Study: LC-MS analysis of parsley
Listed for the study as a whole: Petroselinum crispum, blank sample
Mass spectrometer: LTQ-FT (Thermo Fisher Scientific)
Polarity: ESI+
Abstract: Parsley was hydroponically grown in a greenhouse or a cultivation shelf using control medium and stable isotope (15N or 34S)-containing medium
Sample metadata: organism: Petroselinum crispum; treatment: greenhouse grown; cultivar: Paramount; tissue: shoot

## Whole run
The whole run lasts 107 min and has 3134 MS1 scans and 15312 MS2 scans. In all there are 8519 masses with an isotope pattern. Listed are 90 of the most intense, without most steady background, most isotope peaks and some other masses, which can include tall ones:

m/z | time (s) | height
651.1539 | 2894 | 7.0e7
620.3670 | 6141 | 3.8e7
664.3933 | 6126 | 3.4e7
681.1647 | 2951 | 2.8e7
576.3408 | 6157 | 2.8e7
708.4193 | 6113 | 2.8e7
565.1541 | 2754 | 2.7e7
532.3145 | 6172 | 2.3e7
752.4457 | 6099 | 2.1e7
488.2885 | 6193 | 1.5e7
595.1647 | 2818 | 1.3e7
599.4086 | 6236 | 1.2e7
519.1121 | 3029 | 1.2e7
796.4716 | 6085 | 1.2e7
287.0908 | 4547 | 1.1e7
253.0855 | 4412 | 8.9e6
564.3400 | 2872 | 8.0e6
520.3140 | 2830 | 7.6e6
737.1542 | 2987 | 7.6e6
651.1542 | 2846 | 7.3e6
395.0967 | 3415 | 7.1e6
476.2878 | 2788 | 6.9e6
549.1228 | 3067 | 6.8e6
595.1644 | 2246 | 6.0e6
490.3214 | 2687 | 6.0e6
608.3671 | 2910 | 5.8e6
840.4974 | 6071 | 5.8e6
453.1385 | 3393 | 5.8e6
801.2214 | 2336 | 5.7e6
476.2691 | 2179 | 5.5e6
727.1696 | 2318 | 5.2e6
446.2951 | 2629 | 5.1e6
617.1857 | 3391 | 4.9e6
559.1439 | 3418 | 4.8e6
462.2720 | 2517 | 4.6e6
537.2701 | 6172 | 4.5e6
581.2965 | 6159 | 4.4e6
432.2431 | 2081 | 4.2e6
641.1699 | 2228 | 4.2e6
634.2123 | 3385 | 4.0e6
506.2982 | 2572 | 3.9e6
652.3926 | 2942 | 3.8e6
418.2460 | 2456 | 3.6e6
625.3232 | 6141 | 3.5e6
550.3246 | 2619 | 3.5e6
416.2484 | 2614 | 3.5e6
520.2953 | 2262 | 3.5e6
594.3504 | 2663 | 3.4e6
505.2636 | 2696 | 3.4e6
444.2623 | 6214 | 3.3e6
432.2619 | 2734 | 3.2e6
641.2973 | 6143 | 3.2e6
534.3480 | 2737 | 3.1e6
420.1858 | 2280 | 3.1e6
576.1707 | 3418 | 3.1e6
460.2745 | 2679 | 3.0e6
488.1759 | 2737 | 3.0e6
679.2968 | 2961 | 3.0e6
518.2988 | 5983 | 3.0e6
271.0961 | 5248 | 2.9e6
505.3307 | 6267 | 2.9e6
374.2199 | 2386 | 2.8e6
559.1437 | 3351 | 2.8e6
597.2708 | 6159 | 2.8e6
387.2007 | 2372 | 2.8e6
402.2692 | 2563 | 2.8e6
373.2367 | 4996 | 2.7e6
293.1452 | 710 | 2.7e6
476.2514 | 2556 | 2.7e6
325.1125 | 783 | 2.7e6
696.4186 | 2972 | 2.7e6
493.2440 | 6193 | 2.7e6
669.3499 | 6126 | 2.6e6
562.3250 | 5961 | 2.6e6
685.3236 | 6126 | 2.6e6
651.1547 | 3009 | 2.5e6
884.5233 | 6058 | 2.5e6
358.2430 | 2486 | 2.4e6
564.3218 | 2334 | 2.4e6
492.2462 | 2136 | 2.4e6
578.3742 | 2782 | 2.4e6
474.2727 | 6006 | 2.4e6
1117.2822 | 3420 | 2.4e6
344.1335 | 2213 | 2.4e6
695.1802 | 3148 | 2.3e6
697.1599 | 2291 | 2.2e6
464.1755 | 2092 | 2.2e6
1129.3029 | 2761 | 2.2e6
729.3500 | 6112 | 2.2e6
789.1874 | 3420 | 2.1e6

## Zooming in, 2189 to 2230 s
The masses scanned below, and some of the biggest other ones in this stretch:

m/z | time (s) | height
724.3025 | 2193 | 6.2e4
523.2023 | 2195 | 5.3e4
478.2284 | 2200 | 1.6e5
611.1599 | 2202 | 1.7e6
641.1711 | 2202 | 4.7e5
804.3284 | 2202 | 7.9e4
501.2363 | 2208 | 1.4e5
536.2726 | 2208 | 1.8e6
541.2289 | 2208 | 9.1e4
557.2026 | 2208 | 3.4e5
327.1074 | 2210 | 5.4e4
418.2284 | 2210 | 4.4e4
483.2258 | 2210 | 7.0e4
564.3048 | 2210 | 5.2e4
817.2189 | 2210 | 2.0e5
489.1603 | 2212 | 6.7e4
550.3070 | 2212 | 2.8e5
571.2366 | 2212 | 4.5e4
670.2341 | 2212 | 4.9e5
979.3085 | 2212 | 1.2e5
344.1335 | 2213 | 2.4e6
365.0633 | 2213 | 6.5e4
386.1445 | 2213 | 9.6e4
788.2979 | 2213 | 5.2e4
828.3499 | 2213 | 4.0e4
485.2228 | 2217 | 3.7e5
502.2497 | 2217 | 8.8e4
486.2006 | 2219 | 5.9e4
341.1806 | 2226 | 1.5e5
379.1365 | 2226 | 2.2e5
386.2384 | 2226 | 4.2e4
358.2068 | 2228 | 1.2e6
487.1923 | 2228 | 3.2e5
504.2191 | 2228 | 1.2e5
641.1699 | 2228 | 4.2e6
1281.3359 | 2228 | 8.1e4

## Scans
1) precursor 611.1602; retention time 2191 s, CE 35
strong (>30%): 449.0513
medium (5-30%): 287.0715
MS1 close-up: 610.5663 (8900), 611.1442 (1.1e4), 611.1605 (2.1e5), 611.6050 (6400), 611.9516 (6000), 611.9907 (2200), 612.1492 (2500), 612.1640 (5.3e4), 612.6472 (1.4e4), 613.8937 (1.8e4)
Ion formula C27H31O16+; adduct and structure open. This scan alone may not settle the call. Much of the strong signal is not assigned to this ion.

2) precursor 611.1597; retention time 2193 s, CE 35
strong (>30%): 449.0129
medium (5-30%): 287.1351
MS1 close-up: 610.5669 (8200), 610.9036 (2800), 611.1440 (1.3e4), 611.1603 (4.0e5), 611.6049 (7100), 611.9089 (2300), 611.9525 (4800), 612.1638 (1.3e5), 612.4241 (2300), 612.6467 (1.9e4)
Ion formula C27H31O16+; adduct and structure open. This scan alone may not settle the call. Much of the strong signal is not assigned to this ion.

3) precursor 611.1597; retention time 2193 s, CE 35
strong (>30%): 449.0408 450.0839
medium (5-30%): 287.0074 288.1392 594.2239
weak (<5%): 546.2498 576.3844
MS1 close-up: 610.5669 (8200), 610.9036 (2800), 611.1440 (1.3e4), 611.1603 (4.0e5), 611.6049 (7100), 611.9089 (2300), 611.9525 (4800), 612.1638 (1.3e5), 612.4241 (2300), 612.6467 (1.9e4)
Ion formula C27H31O16+; adduct and structure open. This scan alone may not settle the call. Much of the strong signal is not assigned to this ion.

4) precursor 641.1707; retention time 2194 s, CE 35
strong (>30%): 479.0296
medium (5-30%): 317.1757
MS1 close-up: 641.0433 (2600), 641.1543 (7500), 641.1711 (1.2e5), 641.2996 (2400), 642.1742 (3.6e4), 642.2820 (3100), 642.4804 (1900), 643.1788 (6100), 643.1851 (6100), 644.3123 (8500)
Best ion formula, uncertain: C28H33O17+. Estimated probability 0.65.
Assigned peaks: m/z 317.1757 C19H25O4+; m/z 479.0296 C16H15O17+

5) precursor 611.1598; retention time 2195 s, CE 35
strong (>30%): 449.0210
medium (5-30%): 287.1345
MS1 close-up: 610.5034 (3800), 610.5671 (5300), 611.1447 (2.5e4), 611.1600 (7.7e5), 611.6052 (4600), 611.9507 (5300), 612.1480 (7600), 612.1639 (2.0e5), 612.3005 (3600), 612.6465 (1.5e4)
Ion formula C27H31O16+; adduct and structure open. This scan alone may not settle the call. Estimated probability 0.97.
Assigned peaks: m/z 449.0210 C15H13O16+

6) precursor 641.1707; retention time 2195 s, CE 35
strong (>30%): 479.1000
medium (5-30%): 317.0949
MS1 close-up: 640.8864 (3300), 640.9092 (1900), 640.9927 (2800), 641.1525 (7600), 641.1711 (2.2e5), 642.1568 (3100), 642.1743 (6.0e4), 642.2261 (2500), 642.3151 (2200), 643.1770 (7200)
Best ion formula, uncertain: C28H33O17+. This scan alone may not settle the call.

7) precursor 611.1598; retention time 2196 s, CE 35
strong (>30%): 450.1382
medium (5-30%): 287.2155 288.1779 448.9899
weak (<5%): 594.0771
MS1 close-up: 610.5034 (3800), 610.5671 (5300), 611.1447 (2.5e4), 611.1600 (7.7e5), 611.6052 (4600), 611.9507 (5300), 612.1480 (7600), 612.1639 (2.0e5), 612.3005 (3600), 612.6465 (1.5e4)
Ion formula C27H31O16+; adduct and structure open. This scan alone may not settle the call. Estimated probability 0.97.
Assigned peaks: m/z 450.1382 C18H26O13+•

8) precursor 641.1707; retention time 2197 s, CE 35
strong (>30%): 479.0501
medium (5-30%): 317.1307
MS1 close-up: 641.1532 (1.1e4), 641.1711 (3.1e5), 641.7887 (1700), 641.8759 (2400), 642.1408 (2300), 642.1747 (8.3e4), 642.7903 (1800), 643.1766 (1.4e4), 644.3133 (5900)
Best ion formula, uncertain: C28H33O17+. This scan alone may not settle the call.

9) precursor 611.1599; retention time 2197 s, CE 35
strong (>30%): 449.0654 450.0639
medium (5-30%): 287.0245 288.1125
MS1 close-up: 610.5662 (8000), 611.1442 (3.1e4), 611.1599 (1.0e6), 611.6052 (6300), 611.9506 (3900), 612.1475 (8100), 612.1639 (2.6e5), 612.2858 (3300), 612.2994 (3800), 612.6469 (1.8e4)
Ion formula C27H31O16+; adduct and structure open. This scan alone may not settle the call. Estimated probability 0.97.
Assigned peaks: m/z 287.0245 C7H11O12+; m/z 450.0639 C16H18O15+•

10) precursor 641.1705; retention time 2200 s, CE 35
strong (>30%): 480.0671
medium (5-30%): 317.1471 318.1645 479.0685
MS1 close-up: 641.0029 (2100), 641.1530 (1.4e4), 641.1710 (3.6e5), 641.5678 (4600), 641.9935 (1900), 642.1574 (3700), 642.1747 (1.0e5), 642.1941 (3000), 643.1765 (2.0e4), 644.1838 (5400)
Best ion formula, uncertain: C28H33O17+. This scan alone may not settle the call. Much of the strong signal is not assigned to this ion.

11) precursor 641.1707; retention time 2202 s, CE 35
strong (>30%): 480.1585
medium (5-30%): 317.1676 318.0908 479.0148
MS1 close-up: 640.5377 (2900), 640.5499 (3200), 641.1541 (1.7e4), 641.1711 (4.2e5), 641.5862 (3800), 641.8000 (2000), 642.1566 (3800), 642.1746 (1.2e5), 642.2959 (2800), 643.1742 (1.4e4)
Best ion formula, uncertain: C28H33O17+. This scan alone may not settle the call.

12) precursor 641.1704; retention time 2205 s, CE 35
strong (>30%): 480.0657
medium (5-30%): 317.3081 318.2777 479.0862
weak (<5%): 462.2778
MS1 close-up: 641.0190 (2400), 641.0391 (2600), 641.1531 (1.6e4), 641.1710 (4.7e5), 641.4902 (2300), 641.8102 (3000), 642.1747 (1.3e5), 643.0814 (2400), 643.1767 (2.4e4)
Best ion formula, uncertain: C28H33O17+. This scan alone may not settle the call. Much of the strong signal is not assigned to this ion.

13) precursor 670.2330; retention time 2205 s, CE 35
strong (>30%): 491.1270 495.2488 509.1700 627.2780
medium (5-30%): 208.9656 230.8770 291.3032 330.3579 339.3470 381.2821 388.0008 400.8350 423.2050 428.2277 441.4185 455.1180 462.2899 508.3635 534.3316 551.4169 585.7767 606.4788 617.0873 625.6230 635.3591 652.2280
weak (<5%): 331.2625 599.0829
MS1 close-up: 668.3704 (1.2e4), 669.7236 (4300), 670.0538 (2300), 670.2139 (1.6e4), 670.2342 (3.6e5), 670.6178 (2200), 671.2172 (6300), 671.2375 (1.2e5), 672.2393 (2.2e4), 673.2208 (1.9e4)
Best ion formula, uncertain: C30H40NO16+. Much of the strong signal is not assigned to this ion.

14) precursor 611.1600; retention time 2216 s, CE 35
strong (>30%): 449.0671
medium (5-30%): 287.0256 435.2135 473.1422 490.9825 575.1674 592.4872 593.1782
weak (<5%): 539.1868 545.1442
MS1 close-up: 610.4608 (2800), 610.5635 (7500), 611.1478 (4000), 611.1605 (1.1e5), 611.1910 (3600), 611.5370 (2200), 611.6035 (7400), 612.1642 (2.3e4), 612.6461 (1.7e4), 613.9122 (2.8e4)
Ion formula C27H31O16+; adduct and structure open. This scan alone may not settle the call.

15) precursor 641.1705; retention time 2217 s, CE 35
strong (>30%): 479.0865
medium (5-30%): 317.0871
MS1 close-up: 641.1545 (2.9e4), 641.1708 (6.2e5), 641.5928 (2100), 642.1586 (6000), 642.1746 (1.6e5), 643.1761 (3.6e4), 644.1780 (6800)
Best ion formula, uncertain: C28H33O17+. This scan alone may not settle the call.

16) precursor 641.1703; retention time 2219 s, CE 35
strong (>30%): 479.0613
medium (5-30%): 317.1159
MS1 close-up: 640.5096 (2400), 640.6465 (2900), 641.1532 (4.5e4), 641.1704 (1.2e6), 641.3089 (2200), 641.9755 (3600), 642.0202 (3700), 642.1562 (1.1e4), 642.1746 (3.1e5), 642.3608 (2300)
Best ion formula, uncertain: C28H33O17+. This scan alone may not settle the call. Much of the strong signal is not assigned to this ion.

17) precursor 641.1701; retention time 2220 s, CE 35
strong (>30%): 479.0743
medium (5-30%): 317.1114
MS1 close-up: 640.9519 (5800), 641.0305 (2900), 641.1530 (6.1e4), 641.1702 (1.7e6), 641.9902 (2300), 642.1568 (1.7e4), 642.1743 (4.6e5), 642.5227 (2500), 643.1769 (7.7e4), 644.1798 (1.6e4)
Best ion formula, uncertain: C28H33O17+. This scan alone may not settle the call. Much of the strong signal is not assigned to this ion.

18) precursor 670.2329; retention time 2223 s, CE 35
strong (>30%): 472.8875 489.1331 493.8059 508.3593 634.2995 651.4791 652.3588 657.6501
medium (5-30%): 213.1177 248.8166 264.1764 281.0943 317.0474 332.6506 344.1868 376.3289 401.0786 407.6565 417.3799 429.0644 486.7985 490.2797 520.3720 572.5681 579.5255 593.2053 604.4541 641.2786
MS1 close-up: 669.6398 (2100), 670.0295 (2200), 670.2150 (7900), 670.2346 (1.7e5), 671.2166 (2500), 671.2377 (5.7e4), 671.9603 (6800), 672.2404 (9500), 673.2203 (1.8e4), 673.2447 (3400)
Best ion formula, uncertain: C30H40NO16+. Much of the strong signal is not assigned to this ion.

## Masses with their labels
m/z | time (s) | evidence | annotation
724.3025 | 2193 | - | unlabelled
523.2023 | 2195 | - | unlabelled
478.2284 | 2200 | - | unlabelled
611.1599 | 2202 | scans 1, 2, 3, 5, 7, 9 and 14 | probably C27H31O16+ (the spectrum may be mixed)
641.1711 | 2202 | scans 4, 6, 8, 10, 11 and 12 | tentatively C28H33O17+
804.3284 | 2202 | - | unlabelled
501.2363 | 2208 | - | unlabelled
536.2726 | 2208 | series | likely a PEG-type polymer or detergent, in a series with steps of C2H4O
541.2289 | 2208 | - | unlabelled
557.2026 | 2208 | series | likely a PEG-type polymer or detergent, in a series with steps of C2H4O
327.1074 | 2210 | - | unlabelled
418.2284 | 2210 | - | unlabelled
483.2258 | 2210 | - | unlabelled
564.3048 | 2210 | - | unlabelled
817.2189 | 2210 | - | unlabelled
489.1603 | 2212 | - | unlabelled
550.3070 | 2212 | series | likely a PEG-type polymer or detergent, in a series with steps of C2H4O
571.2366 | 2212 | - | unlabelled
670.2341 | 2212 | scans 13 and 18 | tentatively C30H40NO16+ (the spectrum may be mixed)
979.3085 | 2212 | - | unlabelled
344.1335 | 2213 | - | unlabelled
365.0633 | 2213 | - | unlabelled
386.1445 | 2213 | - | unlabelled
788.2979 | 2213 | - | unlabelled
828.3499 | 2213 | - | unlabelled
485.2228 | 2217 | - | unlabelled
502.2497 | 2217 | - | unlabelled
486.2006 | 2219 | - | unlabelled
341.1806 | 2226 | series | likely a PEG-type polymer or detergent, in a series with steps of C2H4O
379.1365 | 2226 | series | likely a PEG-type polymer or detergent, in a series with steps of C2H4O
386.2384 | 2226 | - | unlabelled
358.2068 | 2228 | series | likely a PEG-type polymer or detergent, in a series with steps of C2H4O
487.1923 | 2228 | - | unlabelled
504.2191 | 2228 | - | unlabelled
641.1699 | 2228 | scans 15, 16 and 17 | tentatively C28H33O17+
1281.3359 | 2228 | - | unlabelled